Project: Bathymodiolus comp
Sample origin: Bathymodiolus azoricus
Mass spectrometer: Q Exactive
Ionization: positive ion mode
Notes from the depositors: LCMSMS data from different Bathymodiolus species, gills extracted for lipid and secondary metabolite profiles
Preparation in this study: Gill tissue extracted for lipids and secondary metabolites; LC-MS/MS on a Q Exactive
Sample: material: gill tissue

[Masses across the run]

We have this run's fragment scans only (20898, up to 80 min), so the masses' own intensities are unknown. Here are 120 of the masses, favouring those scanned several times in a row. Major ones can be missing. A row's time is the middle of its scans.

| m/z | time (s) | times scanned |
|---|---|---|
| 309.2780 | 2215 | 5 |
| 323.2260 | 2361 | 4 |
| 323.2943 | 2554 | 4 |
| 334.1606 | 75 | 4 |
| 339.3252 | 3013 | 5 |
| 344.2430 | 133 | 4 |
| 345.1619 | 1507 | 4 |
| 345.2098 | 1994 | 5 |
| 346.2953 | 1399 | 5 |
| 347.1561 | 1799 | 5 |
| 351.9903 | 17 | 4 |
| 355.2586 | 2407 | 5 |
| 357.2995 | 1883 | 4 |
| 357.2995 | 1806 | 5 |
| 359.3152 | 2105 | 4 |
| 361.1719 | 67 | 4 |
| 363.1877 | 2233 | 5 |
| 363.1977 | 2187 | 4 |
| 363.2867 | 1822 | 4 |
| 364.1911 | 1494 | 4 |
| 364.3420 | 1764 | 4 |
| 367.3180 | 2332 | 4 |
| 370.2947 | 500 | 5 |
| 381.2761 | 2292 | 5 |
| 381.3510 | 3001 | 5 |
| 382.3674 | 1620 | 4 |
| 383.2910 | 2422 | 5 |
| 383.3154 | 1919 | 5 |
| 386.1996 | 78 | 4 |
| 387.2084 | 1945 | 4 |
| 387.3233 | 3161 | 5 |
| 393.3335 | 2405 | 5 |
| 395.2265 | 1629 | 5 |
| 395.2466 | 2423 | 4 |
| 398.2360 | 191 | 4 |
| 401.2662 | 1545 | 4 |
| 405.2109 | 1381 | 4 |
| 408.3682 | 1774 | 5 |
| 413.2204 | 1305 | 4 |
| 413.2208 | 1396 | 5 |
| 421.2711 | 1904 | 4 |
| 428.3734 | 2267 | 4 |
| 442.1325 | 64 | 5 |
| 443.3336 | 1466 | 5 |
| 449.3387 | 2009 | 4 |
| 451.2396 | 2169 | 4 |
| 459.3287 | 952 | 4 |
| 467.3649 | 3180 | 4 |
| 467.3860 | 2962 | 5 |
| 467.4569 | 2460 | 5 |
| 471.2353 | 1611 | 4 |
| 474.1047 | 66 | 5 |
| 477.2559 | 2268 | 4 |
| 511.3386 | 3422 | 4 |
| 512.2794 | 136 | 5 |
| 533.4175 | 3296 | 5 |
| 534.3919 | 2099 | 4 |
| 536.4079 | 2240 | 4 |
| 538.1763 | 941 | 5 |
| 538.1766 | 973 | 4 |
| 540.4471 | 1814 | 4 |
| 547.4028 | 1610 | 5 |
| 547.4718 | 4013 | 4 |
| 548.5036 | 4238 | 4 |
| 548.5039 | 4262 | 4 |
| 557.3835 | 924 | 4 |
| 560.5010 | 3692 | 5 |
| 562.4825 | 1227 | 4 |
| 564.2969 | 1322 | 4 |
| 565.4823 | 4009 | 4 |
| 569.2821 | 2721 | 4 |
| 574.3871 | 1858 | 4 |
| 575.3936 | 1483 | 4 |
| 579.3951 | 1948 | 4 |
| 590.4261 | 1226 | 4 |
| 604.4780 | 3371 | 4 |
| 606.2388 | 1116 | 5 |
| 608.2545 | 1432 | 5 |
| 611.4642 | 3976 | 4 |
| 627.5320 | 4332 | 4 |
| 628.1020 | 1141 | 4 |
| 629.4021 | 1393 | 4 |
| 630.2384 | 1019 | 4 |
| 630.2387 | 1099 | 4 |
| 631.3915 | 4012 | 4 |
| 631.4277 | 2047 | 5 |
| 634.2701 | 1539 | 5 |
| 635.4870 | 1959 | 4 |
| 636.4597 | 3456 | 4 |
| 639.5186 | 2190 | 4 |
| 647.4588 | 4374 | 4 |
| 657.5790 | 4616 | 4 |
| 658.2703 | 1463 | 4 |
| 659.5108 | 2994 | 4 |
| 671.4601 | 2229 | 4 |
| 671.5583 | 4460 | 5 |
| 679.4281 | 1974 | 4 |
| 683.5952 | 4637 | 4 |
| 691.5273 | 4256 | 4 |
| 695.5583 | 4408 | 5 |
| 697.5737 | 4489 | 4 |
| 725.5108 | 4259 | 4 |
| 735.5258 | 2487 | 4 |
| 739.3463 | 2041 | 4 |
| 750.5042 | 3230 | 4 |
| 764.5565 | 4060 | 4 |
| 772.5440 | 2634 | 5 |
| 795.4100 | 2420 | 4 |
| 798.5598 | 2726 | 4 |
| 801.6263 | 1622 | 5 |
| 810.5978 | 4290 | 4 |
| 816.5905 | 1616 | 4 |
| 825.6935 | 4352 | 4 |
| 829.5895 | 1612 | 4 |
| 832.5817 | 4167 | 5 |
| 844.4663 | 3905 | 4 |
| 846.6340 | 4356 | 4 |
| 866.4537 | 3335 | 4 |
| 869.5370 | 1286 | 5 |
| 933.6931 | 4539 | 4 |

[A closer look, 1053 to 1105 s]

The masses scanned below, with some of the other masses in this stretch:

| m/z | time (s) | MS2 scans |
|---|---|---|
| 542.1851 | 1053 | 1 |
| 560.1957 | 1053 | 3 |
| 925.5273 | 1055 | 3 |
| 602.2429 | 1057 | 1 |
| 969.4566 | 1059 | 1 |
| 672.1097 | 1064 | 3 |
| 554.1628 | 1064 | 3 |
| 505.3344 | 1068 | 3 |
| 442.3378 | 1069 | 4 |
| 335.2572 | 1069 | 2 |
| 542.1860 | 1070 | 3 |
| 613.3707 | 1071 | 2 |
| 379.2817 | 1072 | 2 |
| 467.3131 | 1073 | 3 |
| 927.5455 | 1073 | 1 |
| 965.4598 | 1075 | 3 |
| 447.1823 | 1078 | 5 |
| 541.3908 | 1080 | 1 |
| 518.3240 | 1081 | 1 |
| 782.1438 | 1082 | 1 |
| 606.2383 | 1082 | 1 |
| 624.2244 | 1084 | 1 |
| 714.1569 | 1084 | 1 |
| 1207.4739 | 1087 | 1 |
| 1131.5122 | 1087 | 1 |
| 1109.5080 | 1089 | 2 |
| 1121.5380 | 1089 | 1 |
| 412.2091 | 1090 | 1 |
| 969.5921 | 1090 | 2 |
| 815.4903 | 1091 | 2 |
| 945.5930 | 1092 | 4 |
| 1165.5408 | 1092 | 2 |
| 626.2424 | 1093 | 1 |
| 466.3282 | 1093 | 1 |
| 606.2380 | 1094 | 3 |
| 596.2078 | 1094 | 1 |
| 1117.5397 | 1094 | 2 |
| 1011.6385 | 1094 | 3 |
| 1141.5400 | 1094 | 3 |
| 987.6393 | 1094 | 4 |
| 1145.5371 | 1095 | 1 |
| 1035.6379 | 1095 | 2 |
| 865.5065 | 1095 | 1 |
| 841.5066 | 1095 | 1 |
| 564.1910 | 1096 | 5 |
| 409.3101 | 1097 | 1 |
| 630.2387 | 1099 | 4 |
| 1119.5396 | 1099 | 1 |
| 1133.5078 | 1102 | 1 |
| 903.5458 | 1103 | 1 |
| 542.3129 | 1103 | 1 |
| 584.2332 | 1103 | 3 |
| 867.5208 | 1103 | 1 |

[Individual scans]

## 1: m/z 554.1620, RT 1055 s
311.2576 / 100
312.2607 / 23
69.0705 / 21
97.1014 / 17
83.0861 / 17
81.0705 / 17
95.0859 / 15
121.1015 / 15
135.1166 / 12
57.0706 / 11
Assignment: Small ions: 135.1166 C10H15+, 121.1015 C9H13+, 97.1014 C7H13+, 95.0859 C7H11+, 83.0861 C6H11+, 81.0705 C6H9+, 69.0705 C5H9+, 57.0706 C4H9+. Formula: undetermined. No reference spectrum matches.

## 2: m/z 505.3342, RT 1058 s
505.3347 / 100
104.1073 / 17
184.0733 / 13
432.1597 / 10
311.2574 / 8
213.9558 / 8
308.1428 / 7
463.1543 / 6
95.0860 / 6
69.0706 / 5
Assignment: Small ions: 104.1073 C5H14NO+, 95.0860 C7H11+, 69.0706 C5H9+. Formula: undetermined. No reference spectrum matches.

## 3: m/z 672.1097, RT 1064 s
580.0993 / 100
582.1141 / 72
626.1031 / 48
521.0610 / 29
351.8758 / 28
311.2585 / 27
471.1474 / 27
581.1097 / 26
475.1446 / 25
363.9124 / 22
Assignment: Formula: undetermined. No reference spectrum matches.

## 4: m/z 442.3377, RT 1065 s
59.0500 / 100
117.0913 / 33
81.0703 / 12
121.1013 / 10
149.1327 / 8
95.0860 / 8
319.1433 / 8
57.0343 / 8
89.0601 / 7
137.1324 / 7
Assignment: Likely PPG (7), CC(O)COC(C)COC(C)COC(C)COC(C)COC(C)COC(C)CO or a close isomer (C21H44O8, [M+NH4]+). Class: Organooxygen compounds.
Chance of each structure for C21H44O8 [M+NH4]+: 0.31 PPG (7), CC(O)COC(C)COC(C)COC(C)COC(C)COC(C)COC(C)CO | 0.06 CC(O)COCC(C)OCC(C)OCC(C)OCC(C)OCC(C)OCC(C)O | 0.63 none of these
Peaks: 57.0343 = C3H5O+ | 59.0500 = C3H7O+ | 81.0703 = C6H9+ | 89.0601 = C4H9O2+ | 95.0860 = C7H11+ | 117.0913 = C6H13O2+ | 121.1013 = C9H13+ | 137.1324 = C10H17+ | 149.1327 = C11H17+

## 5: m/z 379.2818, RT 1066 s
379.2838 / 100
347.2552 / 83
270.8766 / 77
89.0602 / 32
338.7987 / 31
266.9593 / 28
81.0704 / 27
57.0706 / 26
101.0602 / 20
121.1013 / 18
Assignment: Small ions: 121.1013 C9H13+, 101.0602 C5H9O2+, 89.0602 C4H9O2+, 81.0704 C6H9+, 57.0706 C4H9+. Formula: undetermined. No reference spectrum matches.

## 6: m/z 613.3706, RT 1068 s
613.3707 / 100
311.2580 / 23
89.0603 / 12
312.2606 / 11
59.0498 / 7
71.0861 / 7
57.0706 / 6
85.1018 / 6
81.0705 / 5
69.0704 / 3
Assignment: Best ion formula, uncertain: C34H54NaO8+. This scan alone may not settle the call.
Peaks: 57.0706 = C4H9+ | 59.0498 = C3H7O+ | 69.0704 = C5H9+ | 71.0861 = C5H11+ | 81.0705 = C6H9+ | 85.1018 = C6H13+ | 311.2580 = C19H35O3+ | 613.3707 = C34H54NaO8+ (precursor)

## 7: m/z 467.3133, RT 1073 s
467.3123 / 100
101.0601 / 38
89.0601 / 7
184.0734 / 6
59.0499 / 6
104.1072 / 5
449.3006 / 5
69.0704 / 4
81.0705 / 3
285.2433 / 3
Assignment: Small ions: 104.1072 C5H14NO+, 101.0601 C5H9O2+, 89.0601 C4H9O2+, 81.0705 C6H9+, 69.0704 C5H9+, 59.0499 C3H7O+. Formula: undetermined. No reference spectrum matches.

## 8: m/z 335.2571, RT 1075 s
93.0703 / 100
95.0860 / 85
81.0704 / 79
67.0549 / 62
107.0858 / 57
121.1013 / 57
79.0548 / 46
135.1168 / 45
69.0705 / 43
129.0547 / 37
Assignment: A weak lead: MG 18:3, C21H36O4, [M+H-H2O]+.
Peaks: 67.0549 = C5H7+ | 69.0705 = C5H9+ | 79.0548 = C6H7+ | 81.0704 = C6H9+ | 93.0703 = C7H9+ | 95.0860 = C7H11+ | 107.0858 = C8H11+ | 121.1013 = C9H13+ | 129.0547 = C6H9O3+ | 135.1168 = C10H15+

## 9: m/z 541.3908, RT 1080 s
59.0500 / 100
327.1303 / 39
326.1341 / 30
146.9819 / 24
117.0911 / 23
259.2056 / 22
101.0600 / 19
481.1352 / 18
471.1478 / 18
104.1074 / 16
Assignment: Small ions: 117.0911 C6H13O2+, 104.1074 C5H14NO+, 101.0600 C5H9O2+, 59.0500 C3H7O+. Formula: undetermined. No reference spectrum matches.

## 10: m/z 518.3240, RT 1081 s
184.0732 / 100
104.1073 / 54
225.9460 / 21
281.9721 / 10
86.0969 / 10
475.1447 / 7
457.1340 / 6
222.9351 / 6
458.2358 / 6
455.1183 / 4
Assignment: Likely formula C26H48NO7P ([M+H]+, ion C26H49NO7P+). Class: Glycerophospholipids.
Peaks: 86.0969 = C5H12N+ | 104.1073 = C5H14NO+ | 184.0732 = C5H15NO4P+

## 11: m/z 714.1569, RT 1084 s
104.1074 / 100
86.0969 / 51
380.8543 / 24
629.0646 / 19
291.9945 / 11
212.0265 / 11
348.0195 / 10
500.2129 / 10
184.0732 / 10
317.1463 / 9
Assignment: Small ions: 104.1074 C5H14NO+, 86.0969 C5H12N+. Formula: undetermined. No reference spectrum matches.

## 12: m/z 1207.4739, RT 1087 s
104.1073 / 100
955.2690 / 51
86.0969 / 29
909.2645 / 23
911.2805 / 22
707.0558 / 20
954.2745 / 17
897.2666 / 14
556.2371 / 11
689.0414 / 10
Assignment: Small ions: 104.1073 C5H14NO+, 86.0969 C5H12N+. Formula: undetermined. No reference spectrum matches.

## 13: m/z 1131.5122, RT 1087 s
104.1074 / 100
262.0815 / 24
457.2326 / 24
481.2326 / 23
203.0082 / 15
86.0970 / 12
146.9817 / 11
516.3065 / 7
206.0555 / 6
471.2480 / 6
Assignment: Small ions: 104.1074 C5H14NO+, 86.0970 C5H12N+. Formula: undetermined. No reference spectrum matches.

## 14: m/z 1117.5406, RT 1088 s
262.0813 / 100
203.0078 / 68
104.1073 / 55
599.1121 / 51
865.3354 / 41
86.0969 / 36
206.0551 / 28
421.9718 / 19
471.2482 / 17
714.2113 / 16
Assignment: Small ions: 104.1073 C5H14NO+, 86.0969 C5H12N+. Formula: undetermined. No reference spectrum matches.

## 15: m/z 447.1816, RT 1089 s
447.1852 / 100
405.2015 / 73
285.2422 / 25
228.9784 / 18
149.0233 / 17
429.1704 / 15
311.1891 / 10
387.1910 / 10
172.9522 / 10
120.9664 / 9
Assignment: Formula: undetermined. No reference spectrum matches.

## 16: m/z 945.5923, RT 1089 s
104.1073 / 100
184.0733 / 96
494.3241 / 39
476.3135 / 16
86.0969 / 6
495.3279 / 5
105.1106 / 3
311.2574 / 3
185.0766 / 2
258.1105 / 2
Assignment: Small ions: 104.1073 C5H14NO+, 86.0969 C5H12N+. Formula: undetermined. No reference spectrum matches.

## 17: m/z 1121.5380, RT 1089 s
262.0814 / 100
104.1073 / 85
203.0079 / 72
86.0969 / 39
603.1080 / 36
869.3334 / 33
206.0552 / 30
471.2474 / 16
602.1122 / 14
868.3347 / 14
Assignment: Small ions: 104.1073 C5H14NO+, 86.0969 C5H12N+. Formula: undetermined. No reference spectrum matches.

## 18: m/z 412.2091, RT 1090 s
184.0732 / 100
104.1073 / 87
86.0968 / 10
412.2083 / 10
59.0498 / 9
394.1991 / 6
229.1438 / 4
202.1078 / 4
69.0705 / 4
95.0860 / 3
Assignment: Likely formula C17H34NO8P ([M+H]+, ion C17H35NO8P+). Class: Glycerophospholipids.
Peaks: 59.0498 = C3H7O+ | 86.0968 = C5H12N+ | 104.1073 = C5H14NO+ | 184.0732 = C5H15NO4P+ | 394.1991 = C17H33NO7P+ (loss of H2O) | 412.2083 = C17H35NO8P+ (precursor)

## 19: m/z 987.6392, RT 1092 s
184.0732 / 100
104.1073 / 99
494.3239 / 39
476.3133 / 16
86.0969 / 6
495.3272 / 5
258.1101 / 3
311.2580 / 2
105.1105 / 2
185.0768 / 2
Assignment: Best ion formula, uncertain: C48H97N2O14P2+. Class: Glycerophospholipids.
Peaks: 86.0969 = C5H12N+ | 104.1073 = C5H14NO+ | 184.0732 = C5H15NO4P+ | 476.3133 = C24H47NO6P+

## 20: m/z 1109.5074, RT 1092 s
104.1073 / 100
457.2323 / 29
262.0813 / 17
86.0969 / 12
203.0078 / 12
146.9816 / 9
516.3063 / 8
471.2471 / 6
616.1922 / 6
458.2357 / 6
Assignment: Small ions: 104.1073 C5H14NO+, 86.0969 C5H12N+. Formula: undetermined. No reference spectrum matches.

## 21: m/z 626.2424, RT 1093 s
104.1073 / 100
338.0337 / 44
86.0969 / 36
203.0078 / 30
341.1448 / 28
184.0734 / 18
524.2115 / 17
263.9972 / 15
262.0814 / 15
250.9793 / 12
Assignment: Small ions: 104.1073 C5H14NO+, 86.0969 C5H12N+. Formula: undetermined. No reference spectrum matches.

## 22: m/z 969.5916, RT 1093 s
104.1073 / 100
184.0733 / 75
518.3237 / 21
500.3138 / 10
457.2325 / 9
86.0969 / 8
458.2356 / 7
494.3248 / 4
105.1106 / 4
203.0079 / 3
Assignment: Small ions: 104.1073 C5H14NO+, 86.0969 C5H12N+. Formula: undetermined. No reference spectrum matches.

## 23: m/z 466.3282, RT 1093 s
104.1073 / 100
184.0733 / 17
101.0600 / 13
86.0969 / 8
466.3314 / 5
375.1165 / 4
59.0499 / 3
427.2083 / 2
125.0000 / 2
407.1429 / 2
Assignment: A weak lead: LPC O-15:1, C23H48NO6P, [M+H]+.
Peaks: 86.0969 = C5H12N+ | 101.0600 = C5H9O2+ | 104.1073 = C5H14NO+ | 184.0733 = C5H15NO4P+ | 466.3314 = C23H49NO6P+ (precursor)

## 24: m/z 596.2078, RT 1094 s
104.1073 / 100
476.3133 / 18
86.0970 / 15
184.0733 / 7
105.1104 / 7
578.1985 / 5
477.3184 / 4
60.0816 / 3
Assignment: Ranked ion formulas (unconfirmed): C22H40NNaO14P+ 0.57; C26H34N3O13+ 0.10. Top candidate: [M+Na]+ of C22H40NO14P. If C22H40NNaO14P+: fragments: 578.1985 C22H38NNaO13P+, 104.1073 C5H14NO+, 86.0970 C5H12N+. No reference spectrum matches.

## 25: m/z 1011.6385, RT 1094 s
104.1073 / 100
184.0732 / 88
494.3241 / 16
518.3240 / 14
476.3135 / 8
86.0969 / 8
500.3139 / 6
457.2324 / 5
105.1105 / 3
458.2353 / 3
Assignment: Small ions: 104.1073 C5H14NO+, 86.0969 C5H12N+. Formula: undetermined. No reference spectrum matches.

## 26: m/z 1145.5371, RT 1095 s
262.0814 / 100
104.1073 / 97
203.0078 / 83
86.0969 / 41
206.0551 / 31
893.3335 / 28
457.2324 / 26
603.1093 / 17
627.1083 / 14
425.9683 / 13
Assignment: Small ions: 104.1073 C5H14NO+, 86.0969 C5H12N+. Formula: undetermined. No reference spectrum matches.

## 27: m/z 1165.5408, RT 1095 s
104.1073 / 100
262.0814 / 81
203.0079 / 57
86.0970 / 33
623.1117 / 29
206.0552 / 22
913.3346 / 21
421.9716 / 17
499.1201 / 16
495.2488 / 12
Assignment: Small ions: 104.1073 C5H14NO+, 86.0970 C5H12N+. Formula: undetermined. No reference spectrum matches.

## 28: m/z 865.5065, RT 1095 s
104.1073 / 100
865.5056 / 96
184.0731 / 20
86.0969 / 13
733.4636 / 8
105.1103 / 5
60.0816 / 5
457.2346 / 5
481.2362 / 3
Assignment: Small ions: 104.1073 C5H14NO+, 86.0969 C5H12N+. Formula: undetermined. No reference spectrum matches.

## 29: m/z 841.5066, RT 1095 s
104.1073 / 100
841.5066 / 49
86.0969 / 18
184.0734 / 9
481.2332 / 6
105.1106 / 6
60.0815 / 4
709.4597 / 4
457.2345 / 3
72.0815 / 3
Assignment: Small ions: 104.1073 C5H14NO+, 86.0969 C5H12N+. Formula: undetermined. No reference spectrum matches.

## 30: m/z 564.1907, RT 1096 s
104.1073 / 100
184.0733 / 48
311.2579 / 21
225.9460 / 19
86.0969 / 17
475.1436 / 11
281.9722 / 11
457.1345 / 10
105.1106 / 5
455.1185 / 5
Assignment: Small ions: 104.1073 C5H14NO+, 86.0969 C5H12N+. Formula: undetermined. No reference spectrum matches.

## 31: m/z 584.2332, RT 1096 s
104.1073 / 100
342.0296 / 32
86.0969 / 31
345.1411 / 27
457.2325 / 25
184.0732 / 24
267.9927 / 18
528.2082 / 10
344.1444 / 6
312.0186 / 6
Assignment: Small ions: 104.1073 C5H14NO+, 86.0969 C5H12N+. Formula: undetermined. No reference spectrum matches.

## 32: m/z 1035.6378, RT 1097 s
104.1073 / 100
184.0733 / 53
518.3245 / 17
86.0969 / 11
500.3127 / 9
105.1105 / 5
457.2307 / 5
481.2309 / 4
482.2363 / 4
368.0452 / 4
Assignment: Likely the lipid LPC 18:3 (C26H48NO7P, [2M+H]+). This ion alone may not settle the call.
Peaks: 86.0969 = C5H12N+ | 104.1073 = C5H14NO+ | 184.0733 = C5H15NO4P+ | 368.0452 = C15H16NO6P2+ | 518.3245 = C26H49NO7P+

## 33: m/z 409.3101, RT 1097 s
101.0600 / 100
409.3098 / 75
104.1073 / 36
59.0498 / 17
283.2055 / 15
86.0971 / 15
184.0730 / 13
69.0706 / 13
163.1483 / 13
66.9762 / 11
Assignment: Small ions: 163.1483 C12H19+, 104.1073 C5H14NO+, 101.0600 C5H9O2+, 86.0971 C5H12N+, 69.0706 C5H9+, 59.0498 C3H7O+. Formula: undetermined. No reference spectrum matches.

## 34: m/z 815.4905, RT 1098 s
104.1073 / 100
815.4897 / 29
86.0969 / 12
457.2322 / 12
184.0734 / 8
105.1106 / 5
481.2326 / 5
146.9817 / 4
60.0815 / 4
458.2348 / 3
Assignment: Small ions: 104.1073 C5H14NO+, 86.0969 C5H12N+. Formula: undetermined. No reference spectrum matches.

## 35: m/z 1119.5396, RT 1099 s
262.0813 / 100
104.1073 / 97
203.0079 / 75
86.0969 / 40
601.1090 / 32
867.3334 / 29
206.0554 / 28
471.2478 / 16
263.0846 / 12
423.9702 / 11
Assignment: Small ions: 104.1073 C5H14NO+, 86.0969 C5H12N+. Formula: undetermined. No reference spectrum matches.

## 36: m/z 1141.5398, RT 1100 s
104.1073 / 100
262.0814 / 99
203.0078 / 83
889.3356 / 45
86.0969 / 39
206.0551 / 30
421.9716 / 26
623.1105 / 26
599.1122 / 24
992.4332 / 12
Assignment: Small ions: 104.1073 C5H14NO+, 86.0969 C5H12N+. Formula: undetermined. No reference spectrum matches.

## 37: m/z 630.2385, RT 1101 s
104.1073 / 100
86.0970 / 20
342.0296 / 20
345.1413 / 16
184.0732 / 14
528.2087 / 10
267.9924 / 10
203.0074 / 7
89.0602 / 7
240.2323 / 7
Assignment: Small ions: 104.1073 C5H14NO+, 89.0602 C4H9O2+, 86.0970 C5H12N+. Formula: undetermined. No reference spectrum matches.

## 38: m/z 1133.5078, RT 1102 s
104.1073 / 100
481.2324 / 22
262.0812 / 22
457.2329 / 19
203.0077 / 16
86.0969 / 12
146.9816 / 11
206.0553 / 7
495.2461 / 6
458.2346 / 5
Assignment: Small ions: 104.1073 C5H14NO+, 86.0969 C5H12N+. Formula: undetermined. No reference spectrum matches.

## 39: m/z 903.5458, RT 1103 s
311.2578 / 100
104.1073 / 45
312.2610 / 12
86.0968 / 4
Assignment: A weak lead: LPE 16:1, C21H42NO7P, [2M+H]+. This ion alone may not settle the call.
Peaks: 104.1073 = C5H14NO+ | 311.2578 = C19H35O3+

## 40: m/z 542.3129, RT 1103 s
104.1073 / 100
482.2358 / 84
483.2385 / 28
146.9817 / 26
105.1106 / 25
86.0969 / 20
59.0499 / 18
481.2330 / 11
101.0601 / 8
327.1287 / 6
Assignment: Small ions: 104.1073 C5H14NO+, 101.0601 C5H9O2+, 86.0969 C5H12N+, 59.0499 C3H7O+. Formula: undetermined. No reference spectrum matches.

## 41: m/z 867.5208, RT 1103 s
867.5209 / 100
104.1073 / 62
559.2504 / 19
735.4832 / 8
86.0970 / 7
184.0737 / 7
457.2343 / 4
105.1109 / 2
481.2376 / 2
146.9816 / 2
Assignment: Mass differences fit C5H8O4 to 735.4832. Small ions: 104.1073 C5H14NO+, 86.0970 C5H12N+. Formula: undetermined. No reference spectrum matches.

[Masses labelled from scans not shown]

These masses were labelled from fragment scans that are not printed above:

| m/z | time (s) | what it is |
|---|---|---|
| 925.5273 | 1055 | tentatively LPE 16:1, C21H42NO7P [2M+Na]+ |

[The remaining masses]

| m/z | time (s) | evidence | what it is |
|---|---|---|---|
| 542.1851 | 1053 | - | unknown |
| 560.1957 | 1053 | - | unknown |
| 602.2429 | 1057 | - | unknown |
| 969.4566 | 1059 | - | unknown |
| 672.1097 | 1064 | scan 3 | unknown |
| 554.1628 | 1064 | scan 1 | unknown |
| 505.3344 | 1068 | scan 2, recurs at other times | unknown (perhaps background, or a peak's tail) |
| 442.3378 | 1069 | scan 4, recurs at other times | likely PPG (7) or an isomer, C21H44O8 [M+NH4]+, usually a lab contaminant (perhaps background, or a peak's tail) |
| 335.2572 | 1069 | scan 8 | tentatively MG 18:3, C21H36O4 [M+H-H2O]+ |
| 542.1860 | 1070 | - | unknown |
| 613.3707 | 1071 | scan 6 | tentatively C34H54NaO8+ |
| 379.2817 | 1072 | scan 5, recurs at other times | unknown (perhaps background, or a peak's tail) |
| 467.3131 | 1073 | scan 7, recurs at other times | unknown (perhaps background, or a peak's tail) |
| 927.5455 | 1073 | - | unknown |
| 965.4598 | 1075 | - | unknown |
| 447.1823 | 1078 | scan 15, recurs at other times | unknown (perhaps background, or a peak's tail) |
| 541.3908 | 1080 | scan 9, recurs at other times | unknown (perhaps background, or a peak's tail) |
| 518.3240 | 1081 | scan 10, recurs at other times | probably C26H48NO7P [M+H]+ (perhaps background, or a peak's tail) |
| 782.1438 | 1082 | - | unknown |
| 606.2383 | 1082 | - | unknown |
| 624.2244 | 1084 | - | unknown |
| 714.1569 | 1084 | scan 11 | unknown |
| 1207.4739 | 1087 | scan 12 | unknown |
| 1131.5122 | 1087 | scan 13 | unknown |
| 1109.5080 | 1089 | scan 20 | unknown |
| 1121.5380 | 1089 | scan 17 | unknown |
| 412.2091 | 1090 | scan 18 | probably C17H34NO8P [M+H]+ |
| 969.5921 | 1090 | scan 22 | unknown |
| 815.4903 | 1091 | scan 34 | unknown |
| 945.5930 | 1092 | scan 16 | unknown |
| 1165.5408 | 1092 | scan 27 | unknown |
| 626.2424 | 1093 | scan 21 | unknown |
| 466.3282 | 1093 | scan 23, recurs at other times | tentatively LPC O-15:1, C23H48NO6P [M+H]+ (perhaps background, or a peak's tail) |
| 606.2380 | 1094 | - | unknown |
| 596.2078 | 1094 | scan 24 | unknown |
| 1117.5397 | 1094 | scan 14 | unknown |
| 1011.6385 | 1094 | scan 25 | unknown |
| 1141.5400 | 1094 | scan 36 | unknown |
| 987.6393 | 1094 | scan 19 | tentatively C48H97N2O14P2+ |
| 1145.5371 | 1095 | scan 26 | unknown |
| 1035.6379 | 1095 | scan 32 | likely LPC 18:3, C26H48NO7P [2M+H]+ |
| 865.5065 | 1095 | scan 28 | unknown |
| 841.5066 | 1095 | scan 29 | unknown |
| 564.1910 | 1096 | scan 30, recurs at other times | unknown (perhaps background, or a peak's tail) |
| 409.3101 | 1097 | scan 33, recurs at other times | unknown (perhaps background, or a peak's tail) |
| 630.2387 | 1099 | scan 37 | unknown |
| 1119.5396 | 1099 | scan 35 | unknown |
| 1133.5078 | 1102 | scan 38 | unknown |
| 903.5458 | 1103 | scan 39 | tentatively LPE 16:1, C21H42NO7P [2M+H]+ |
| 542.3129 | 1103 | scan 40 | unknown |
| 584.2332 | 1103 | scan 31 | unknown |
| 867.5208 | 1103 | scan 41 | unknown |